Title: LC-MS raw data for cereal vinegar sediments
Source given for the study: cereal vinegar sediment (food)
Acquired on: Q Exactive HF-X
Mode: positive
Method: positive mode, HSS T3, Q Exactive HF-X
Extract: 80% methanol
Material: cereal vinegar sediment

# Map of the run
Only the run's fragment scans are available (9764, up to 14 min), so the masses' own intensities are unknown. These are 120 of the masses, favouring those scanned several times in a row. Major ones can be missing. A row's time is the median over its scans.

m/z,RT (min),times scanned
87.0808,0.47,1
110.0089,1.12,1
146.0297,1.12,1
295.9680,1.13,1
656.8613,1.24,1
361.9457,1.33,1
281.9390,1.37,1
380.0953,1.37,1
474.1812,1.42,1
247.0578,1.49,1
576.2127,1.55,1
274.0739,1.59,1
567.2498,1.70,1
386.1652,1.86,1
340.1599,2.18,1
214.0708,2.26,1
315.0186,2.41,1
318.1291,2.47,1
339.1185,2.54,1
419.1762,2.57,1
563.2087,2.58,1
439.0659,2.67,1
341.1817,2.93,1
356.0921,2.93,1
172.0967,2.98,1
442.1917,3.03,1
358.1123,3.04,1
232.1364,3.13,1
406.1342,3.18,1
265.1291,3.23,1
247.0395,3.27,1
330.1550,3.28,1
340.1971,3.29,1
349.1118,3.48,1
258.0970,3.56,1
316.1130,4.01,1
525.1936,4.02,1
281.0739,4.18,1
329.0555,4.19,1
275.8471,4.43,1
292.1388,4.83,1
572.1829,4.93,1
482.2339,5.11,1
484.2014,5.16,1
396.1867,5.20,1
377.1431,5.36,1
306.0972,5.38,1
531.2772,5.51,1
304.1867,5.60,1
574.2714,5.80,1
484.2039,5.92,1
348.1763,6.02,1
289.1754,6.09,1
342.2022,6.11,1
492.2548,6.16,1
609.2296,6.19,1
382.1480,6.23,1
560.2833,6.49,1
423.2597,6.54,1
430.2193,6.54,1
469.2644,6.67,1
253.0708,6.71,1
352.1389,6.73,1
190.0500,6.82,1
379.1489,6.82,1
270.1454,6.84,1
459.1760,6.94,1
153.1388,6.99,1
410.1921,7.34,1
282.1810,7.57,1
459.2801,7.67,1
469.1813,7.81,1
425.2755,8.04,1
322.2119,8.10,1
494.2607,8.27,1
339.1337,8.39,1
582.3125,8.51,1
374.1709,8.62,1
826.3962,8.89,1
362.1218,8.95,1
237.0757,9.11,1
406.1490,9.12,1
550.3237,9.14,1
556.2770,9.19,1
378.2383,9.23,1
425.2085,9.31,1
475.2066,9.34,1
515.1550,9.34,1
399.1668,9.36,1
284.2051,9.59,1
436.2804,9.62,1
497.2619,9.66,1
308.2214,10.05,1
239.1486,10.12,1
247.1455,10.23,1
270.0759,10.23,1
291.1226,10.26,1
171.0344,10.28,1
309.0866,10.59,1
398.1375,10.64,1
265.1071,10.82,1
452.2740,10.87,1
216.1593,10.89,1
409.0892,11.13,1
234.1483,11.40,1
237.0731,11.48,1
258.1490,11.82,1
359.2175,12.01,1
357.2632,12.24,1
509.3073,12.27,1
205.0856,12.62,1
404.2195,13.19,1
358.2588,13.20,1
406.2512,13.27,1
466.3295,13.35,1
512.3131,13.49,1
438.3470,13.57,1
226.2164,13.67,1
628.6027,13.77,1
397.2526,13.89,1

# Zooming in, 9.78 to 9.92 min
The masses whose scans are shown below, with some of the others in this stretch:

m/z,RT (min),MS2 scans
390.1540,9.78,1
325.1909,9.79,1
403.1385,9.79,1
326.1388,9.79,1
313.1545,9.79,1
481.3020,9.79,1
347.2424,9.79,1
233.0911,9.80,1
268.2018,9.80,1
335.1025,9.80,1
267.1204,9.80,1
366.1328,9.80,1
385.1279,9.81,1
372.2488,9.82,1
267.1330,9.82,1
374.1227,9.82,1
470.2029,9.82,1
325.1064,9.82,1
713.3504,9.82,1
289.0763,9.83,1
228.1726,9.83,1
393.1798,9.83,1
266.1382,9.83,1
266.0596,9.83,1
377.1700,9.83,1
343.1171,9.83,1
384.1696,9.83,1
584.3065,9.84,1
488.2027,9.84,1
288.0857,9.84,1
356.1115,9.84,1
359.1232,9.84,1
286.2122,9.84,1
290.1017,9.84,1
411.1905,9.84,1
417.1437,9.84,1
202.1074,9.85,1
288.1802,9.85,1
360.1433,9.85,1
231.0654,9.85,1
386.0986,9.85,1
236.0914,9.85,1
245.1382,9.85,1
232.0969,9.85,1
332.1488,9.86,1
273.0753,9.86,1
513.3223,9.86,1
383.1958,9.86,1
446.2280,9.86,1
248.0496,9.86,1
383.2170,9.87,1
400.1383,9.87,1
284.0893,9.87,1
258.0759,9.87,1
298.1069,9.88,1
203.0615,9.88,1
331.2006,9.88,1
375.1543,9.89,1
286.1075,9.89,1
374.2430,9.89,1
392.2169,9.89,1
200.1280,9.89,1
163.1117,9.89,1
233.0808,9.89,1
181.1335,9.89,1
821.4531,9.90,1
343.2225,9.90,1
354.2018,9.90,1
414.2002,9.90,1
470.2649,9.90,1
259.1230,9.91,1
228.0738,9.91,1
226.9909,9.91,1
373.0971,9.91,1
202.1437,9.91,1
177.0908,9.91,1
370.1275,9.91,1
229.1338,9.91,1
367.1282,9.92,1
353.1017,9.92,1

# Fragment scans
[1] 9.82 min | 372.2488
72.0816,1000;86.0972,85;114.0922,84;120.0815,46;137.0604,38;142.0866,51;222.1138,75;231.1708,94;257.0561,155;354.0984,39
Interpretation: Likely formula C18H33N3O5 ([M+H]+, ion C18H34N3O5+).
Peak formulas, by exact mass:
- m/z 72.0816 C4H10N+
- m/z 86.0972 C5H12N+
- m/z 114.0922 C6H12NO+
- m/z 120.0815 C8H10N+
- m/z 142.0866 C7H12NO2+
- m/z 231.1708 C11H23N2O3+

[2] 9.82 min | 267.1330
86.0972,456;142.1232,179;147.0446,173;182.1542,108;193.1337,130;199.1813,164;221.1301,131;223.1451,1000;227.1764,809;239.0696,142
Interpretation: Best ion formula, uncertain: C13H19N2O4+. This scan alone may not settle the call.
Peak formulas, by exact mass:
- m/z 86.0972 C5H12N+
- m/z 142.1232 C8H16NO+
- m/z 147.0446 C9H7O2+
- m/z 193.1337 C11H17N2O+ (C2H2O3 lost)
- m/z 221.1301 C12H17N2O2+ (CH2O2 lost)
- m/z 223.1451 C12H19N2O2+ (CO2 lost)

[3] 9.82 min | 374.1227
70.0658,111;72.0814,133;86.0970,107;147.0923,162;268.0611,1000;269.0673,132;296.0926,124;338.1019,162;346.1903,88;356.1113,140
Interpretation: Formula only (level 4): C19H19NO7, [M+H]+.
Peak formulas, by exact mass:
- m/z 70.0658 C4H8N+
- m/z 72.0814 C4H10N+
- m/z 86.0970 C5H12N+
- m/z 268.0611 C15H10NO4+
- m/z 296.0926 C17H14NO4+ (C2H6O3 lost)

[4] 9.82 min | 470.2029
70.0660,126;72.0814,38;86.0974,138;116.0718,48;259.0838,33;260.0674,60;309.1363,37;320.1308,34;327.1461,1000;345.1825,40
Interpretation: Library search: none. No formula scored well. Low-mass fragments fit 86.0974 C5H12N+, 70.0660 C4H8N+.

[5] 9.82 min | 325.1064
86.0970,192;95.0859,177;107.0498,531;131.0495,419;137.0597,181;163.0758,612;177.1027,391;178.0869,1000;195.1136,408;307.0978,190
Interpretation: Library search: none. Ranked ion formulas (unconfirmed): C11H21N2O7S+, score 0.40. Losses from the precursor: H2O to 307.0978. Low-mass fragments fit 107.0498 C7H7O+, 95.0859 C7H11+, 86.0970 C5H12N+. Often a marker: 86.0970 (leucine or isoleucine immonium); isomers are possible.

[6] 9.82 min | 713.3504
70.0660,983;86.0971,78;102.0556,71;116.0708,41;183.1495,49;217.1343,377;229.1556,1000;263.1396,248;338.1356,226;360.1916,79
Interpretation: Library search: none. No formula scored well. Low-mass fragments fit 102.0556 C4H8NO2+, 86.0971 C5H12N+, 70.0660 C4H8N+. Often a marker: 70.0660 (proline immonium); isomers are possible.

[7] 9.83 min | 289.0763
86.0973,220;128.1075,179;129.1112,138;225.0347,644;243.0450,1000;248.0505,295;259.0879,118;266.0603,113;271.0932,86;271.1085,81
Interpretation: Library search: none. No formula scored well. Low-mass fragments fit 86.0973 C5H12N+. Often a marker: 86.0973 (leucine or isoleucine immonium); isomers are possible.

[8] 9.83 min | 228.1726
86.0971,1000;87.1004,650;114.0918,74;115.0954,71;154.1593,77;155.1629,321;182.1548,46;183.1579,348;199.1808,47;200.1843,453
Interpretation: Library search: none. No formula scored well. Low-mass fragments fit 154.1593 C10H20N+, 114.0918 C6H12NO+, 86.0971 C5H12N+. Often a marker: 86.0971 (leucine or isoleucine immonium); isomers are possible.

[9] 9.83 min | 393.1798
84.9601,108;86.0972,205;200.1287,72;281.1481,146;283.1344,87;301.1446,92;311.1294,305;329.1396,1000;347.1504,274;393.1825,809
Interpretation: Best ion formula, uncertain: C18H30KN2O5+. This ion alone may not settle the call.
Peak formulas, by exact mass:
- m/z 86.0972 C5H12N+
- m/z 200.1287 C10H18NO3+
- m/z 311.1294 C17H22KNO2+•
- m/z 329.1396 C17H24KNO3+•
- m/z 347.1504 C17H26KNO4+•
- m/z 393.1825 C18H30KN2O5+ (precursor)

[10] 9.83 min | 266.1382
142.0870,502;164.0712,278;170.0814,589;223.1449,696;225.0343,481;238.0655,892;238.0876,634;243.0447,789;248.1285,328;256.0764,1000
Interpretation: Composition C14H20NO4+; not identified further. This scan alone may not settle the call.

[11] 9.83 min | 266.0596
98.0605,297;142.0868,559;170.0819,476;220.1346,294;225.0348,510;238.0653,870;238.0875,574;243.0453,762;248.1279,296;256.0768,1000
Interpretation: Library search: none. No formula scored well. Losses from the precursor: CO to 238.0653. Low-mass fragments fit 98.0605 C5H8NO+.

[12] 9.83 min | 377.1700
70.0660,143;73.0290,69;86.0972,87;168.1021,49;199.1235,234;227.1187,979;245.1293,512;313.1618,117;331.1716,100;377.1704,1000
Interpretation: Likely formula C19H24N2O6 ([M+H]+, ion C19H25N2O6+).
Peak formulas, by exact mass:
- m/z 70.0660 C4H8N+
- m/z 73.0290 C3H5O2+
- m/z 86.0972 C5H12N+
- m/z 168.1021 C9H14NO2+
- m/z 199.1235 C13H15N2+
- m/z 227.1187 C14H15N2O+
- m/z 245.1293 C14H17N2O2+
- m/z 377.1704 C19H25N2O6+ (precursor)

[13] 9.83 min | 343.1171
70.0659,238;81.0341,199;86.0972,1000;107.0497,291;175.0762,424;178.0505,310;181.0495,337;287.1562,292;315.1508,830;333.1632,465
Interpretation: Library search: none. No formula scored well. Low-mass fragments fit 107.0497 C7H7O+, 86.0972 C5H12N+, 81.0341 C5H5O+, 70.0659 C4H8N+. Often a marker: 86.0972 (leucine or isoleucine immonium), 70.0659 (proline immonium); isomers are possible.

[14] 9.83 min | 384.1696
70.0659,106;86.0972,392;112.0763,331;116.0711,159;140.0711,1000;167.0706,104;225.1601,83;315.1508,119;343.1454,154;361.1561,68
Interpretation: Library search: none. No formula scored well. Low-mass fragments fit 140.0711 C7H10NO2+, 116.0711 C5H10NO2+, 112.0763 C6H10NO+, 86.0972 C5H12N+, 70.0659 C4H8N+. Often a marker: 86.0972 (leucine or isoleucine immonium); isomers are possible.

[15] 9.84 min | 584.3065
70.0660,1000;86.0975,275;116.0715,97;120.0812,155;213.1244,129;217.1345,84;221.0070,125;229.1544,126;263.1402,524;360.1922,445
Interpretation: Likely formula C30H41N5O7 ([M+H]+, ion C30H42N5O7+). This ion alone may not settle the call.
Peak formulas, by exact mass:
- m/z 70.0660 C4H8N+
- m/z 86.0975 C5H12N+
- m/z 116.0715 C5H10NO2+
- m/z 120.0812 C8H10N+
- m/z 213.1244 C10H17N2O3+
- m/z 217.1345 C13H17N2O+
- m/z 263.1402 C14H19N2O3+
- m/z 360.1922 C19H26N3O4+

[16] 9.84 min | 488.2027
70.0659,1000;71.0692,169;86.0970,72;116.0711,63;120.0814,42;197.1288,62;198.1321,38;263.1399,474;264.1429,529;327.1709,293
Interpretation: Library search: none. No formula scored well. Low-mass fragments fit 116.0711 C5H10NO2+, 86.0970 C5H12N+, 70.0659 C4H8N+. Often a marker: 70.0659 (proline immonium); isomers are possible.

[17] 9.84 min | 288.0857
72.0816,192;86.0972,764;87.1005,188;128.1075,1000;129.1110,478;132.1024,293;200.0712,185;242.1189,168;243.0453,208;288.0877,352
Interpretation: Likely formula C15H13NO5 ([M+H]+, ion C15H14NO5+).

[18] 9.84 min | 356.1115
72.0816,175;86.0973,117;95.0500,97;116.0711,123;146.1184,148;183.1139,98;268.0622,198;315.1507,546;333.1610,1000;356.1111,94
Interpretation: Appears at about the same time as scan 3, and together they fit one molecule, C19H19NO7, as [M+H]+ there and [M+H-H2O]+ here. Without that clue: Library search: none. No formula scored well. Low-mass fragments fit 146.1184 C7H16NO2+, 116.0711 C5H10NO2+, 95.0500 C6H7O+, 86.0973 C5H12N+, 72.0816 C4H10N+.

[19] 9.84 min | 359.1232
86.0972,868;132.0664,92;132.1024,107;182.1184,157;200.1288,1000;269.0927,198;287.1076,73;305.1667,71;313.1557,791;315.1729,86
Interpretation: Best ion formula, uncertain: C18H19N2O6+. This scan alone may not settle the call.

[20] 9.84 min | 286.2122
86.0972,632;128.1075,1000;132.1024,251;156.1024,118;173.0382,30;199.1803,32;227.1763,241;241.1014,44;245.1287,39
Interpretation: Best ion formula, uncertain: C14H28N3O3+. This ion alone may not settle the call.
Peak formulas, by exact mass:
- m/z 86.0972 C5H12N+
- m/z 128.1075 C7H14NO+
- m/z 132.1024 C6H14NO2+
- m/z 156.1024 C8H14NO2+
- m/z 227.1763 C12H23N2O2+ (C2H5NO lost)

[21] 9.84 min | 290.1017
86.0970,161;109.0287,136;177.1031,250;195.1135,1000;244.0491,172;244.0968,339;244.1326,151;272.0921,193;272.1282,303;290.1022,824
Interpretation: Likely metal adduct ion.

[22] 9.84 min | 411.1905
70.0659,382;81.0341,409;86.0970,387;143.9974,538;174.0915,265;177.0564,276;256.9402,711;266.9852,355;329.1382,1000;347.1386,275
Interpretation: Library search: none. No formula scored well. Low-mass fragments fit 86.0970 C5H12N+, 81.0341 C5H5O+, 70.0659 C4H8N+. Often a marker: 86.0970 (leucine or isoleucine immonium), 70.0659 (proline immonium); isomers are possible.

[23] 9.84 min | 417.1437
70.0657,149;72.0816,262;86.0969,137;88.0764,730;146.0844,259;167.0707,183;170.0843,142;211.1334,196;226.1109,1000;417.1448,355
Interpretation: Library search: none. Ranked ion formulas (unconfirmed): C16H25N4O7S+, score 0.12. Low-mass fragments fit 88.0764 C4H10NO+, 86.0969 C5H12N+, 72.0816 C4H10N+, 70.0657 C4H8N+.

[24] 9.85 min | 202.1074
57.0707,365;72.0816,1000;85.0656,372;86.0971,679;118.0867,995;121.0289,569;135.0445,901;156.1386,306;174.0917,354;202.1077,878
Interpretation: Composition C9H16NO4+; not identified further. Likely class: Carboxylic acids and derivatives.
Peak formulas, by exact mass:
- m/z 57.0707 C4H9+
- m/z 72.0816 C4H10N+
- m/z 85.0656 C5H9O+
- m/z 86.0971 C5H12N+
- m/z 118.0867 C5H12NO2+ (C4H4O2 lost)
- m/z 121.0289 C7H5O2+
- m/z 135.0445 C8H7O2+
- m/z 202.1077 C9H16NO4+ (precursor)

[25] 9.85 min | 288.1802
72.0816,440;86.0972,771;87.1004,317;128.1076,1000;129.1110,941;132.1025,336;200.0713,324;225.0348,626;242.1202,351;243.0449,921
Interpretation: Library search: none. No formula scored well. Low-mass fragments fit 132.1025 C6H14NO2+, 128.1076 C7H14NO+, 86.0972 C5H12N+, 72.0816 C4H10N+. Often a marker: 86.0972 (leucine or isoleucine immonium); isomers are possible.

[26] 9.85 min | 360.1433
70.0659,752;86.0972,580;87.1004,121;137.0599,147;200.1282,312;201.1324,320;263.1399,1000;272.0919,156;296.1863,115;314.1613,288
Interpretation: Best ion formula, uncertain: C19H22NO6+. This ion alone may not settle the call.

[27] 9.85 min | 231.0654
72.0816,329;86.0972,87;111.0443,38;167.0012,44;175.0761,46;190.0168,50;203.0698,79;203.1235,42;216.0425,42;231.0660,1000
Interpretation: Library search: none. No formula scored well. Low-mass fragments fit 111.0443 C6H7O2+, 86.0972 C5H12N+, 72.0816 C4H10N+. Often a marker: 86.0972 (leucine or isoleucine immonium); isomers are possible.

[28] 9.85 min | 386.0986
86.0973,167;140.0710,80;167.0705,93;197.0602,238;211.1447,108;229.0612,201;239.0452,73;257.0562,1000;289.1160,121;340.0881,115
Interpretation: C16H18F2N3O4S+ fits the precursor's mass; [M+H]+ of C16H17F2N3O4S. Structure not assigned.
Peak formulas, by exact mass:
- m/z 86.0973 C5H12N+
- m/z 140.0710 C7H10NO2+
- m/z 257.0562 C11H11F2N2OS+
- m/z 289.1160 C16H15F2N2O+ (H3NO3S lost)

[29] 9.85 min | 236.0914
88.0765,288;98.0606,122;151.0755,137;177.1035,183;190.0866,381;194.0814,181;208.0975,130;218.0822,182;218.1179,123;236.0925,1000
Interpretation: Composition C12H14NO4+; not identified further.
Peak formulas, by exact mass:
- m/z 88.0765 C4H10NO+
- m/z 98.0606 C5H8NO+
- m/z 151.0755 C9H11O2+ (C3H3NO2 lost)
- m/z 190.0866 C11H12NO2+ (CH2O2 lost)
- m/z 194.0814 C10H12NO3+ (C2H2O lost)
- m/z 208.0975 C11H14NO3+ (CO lost)
- m/z 218.0822 C12H12NO3+ (H2O lost)
- m/z 236.0925 C12H14NO4+ (precursor)

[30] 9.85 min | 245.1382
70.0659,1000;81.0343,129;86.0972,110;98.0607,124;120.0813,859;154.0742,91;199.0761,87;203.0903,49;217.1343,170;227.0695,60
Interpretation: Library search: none. No formula scored well. Low-mass fragments fit 120.0813 C8H10N+, 98.0607 C5H8NO+, 86.0972 C5H12N+, 81.0343 C5H5O+, 70.0659 C4H8N+. Often a marker: 120.0813 (phenylalanine immonium), 70.0659 (proline immonium); isomers are possible.

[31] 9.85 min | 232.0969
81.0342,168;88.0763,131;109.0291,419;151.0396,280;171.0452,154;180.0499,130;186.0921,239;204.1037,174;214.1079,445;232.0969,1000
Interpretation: Composition C13H14NO3+; not identified further.
Peak formulas, by exact mass:
- m/z 81.0342 C5H5O+
- m/z 109.0291 C6H5O2+
- m/z 151.0396 C8H7O3+ (C5H7N lost)
- m/z 171.0452 C11H7O2+ (C2H7NO lost)
- m/z 186.0921 C12H12NO+ (CH2O2 lost)
- m/z 204.1037 C12H14NO2+ (CO lost)
- m/z 232.0969 C13H14NO3+ (precursor)

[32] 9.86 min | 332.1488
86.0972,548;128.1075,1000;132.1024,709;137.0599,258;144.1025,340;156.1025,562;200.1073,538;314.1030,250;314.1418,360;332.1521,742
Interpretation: Likely formula C18H21NO5 ([M+H]+, ion C18H22NO5+).
Peak formulas, by exact mass:
- m/z 86.0972 C5H12N+
- m/z 128.1075 C7H14NO+
- m/z 132.1024 C6H14NO2+
- m/z 137.0599 C8H9O2+
- m/z 144.1025 C7H14NO2+
- m/z 156.1025 C8H14NO2+
- m/z 200.1073 C13H14NO+
- m/z 332.1521 C18H22NO5+ (precursor)

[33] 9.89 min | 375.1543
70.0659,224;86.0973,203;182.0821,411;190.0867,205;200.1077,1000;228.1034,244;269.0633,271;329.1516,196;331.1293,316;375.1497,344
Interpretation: Best ion formula, uncertain: C19H23N2O6+. This scan alone may not settle the call.
Peak formulas, by exact mass:
- m/z 70.0659 C4H8N+
- m/z 86.0973 C5H12N+
- m/z 182.0821 C9H12NO3+
- m/z 190.0867 C11H12NO2+
- m/z 200.1077 C13H14NO+
- m/z 228.1034 C14H14NO2+
- m/z 329.1516 C18H21N2O4+ (CH2O2 lost)
- m/z 331.1293 C17H19N2O5+ (C2H4O lost)

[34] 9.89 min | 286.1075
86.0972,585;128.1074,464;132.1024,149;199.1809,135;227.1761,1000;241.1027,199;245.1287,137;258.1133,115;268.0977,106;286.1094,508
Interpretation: Likely formula C16H15NO4 ([M+H]+, ion C16H16NO4+).

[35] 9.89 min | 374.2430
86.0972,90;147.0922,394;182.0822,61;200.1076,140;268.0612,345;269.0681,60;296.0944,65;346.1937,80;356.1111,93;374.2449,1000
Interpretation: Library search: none. No formula scored well. Low-mass fragments fit 147.0922 C9H11N2+, 86.0972 C5H12N+. Often a marker: 86.0972 (leucine or isoleucine immonium); isomers are possible.

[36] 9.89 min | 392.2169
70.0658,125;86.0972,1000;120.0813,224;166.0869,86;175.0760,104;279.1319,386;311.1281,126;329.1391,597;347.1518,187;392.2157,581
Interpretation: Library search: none. No formula scored well. Low-mass fragments fit 120.0813 C8H10N+, 86.0972 C5H12N+, 70.0658 C4H8N+. Often a marker: 120.0813 (phenylalanine immonium), 86.0972 (leucine or isoleucine immonium); isomers are possible.

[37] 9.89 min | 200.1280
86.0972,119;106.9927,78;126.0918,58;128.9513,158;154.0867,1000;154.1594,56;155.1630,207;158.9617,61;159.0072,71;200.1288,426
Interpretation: Likely formula C10H17NO3 ([M+H]+, ion C10H18NO3+).
Peak formulas, by exact mass:
- m/z 86.0972 C5H12N+
- m/z 126.0918 C7H12NO+ (C3H6O2 lost)
- m/z 154.0867 C8H12NO2+ (C2H6O lost)
- m/z 200.1288 C10H18NO3+ (precursor)

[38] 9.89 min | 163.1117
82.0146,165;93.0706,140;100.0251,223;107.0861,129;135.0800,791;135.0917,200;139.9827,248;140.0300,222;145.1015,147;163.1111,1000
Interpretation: Composition C11H15O+; not identified further.

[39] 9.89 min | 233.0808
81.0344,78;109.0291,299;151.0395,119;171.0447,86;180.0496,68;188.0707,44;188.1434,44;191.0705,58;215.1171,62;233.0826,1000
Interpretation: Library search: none. No formula scored well. Losses from the precursor: C2H2O to 191.0705. Low-mass fragments fit 109.0291 C6H5O2+, 81.0344 C5H5O+.

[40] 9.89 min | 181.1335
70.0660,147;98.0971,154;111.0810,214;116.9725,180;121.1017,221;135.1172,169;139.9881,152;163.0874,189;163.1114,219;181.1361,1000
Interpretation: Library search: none. No formula scored well. Low-mass fragments fit 135.1172 C10H15+, 121.1017 C9H13+, 111.0810 C7H11O+, 98.0971 C6H12N+, 70.0660 C4H8N+. Often a marker: 70.0660 (proline immonium); isomers are possible.

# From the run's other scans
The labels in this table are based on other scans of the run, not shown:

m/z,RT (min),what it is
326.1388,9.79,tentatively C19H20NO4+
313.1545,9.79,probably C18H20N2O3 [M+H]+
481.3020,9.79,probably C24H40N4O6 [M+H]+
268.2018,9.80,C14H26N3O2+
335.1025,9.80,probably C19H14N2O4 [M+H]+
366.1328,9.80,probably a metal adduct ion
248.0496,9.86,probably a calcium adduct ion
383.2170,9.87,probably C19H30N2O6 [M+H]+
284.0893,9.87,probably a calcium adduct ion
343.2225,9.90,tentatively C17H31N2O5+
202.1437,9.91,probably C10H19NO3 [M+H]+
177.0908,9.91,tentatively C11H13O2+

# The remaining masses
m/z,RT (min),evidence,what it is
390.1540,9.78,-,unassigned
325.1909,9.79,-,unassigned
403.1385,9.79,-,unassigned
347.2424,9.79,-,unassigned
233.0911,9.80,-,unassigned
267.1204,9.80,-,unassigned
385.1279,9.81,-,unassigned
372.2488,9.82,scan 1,probably C18H33N3O5 [M+H]+
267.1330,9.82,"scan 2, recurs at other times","tentatively C13H19N2O4+ (perhaps background, or a peak's tail)"
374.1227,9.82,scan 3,probably C19H19NO7 [M+H]+
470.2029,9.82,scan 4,unassigned
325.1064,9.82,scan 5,unassigned
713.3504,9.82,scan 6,unassigned
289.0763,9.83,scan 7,unassigned
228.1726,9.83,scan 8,unassigned
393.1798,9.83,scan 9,tentatively C18H30KN2O5+
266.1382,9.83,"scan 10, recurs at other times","probably C14H20NO4+ (perhaps background, or a peak's tail)"
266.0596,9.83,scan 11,unassigned
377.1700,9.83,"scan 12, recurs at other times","probably C19H24N2O6 [M+H]+ (perhaps background, or a peak's tail)"
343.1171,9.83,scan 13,unassigned
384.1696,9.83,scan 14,unassigned
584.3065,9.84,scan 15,probably C30H41N5O7 [M+H]+
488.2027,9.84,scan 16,unassigned
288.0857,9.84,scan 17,probably C15H13NO5 [M+H]+
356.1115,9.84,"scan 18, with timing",probably [M+H-H2O]+ of the molecule that gives 374.1227 (C19H19NO7)
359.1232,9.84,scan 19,tentatively C18H19N2O6+
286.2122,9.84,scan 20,tentatively C14H28N3O3+
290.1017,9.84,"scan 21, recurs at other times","probably a metal adduct ion (perhaps background, or a peak's tail)"
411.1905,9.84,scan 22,unassigned
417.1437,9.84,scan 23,unassigned
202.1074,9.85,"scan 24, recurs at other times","C9H16NO4+ (perhaps background, or a peak's tail)"
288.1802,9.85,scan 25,unassigned
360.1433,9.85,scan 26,tentatively C19H22NO6+
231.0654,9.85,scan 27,unassigned
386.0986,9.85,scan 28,probably C16H17F2N3O4S [M+H]+
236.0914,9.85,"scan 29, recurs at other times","C12H14NO4+ (perhaps background, or a peak's tail)"
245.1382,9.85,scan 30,unassigned
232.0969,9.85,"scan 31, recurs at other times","C13H14NO3+ (perhaps background, or a peak's tail)"
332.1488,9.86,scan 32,probably C18H21NO5 [M+H]+
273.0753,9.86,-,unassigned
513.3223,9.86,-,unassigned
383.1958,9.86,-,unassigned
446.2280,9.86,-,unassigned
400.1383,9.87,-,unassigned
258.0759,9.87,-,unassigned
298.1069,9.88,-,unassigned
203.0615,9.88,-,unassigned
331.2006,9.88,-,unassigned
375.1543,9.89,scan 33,tentatively C19H23N2O6+
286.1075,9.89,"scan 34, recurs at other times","probably C16H15NO4 [M+H]+ (perhaps background, or a peak's tail)"
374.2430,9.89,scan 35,unassigned
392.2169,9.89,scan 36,unassigned
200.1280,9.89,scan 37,probably C10H17NO3 [M+H]+
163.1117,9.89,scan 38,probably C11H15O+
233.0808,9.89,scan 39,unassigned
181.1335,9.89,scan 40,unassigned
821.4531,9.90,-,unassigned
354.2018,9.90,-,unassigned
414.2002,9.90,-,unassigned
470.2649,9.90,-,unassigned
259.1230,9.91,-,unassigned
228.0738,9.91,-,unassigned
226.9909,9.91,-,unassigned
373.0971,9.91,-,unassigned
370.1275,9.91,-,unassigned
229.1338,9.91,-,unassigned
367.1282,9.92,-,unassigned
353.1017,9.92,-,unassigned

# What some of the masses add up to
- At 9.82 min, 2 masses probably come from one molecule, C19H19NO7: 374.1227 [M+H]+ and 356.1115 [M+H-H2O]+.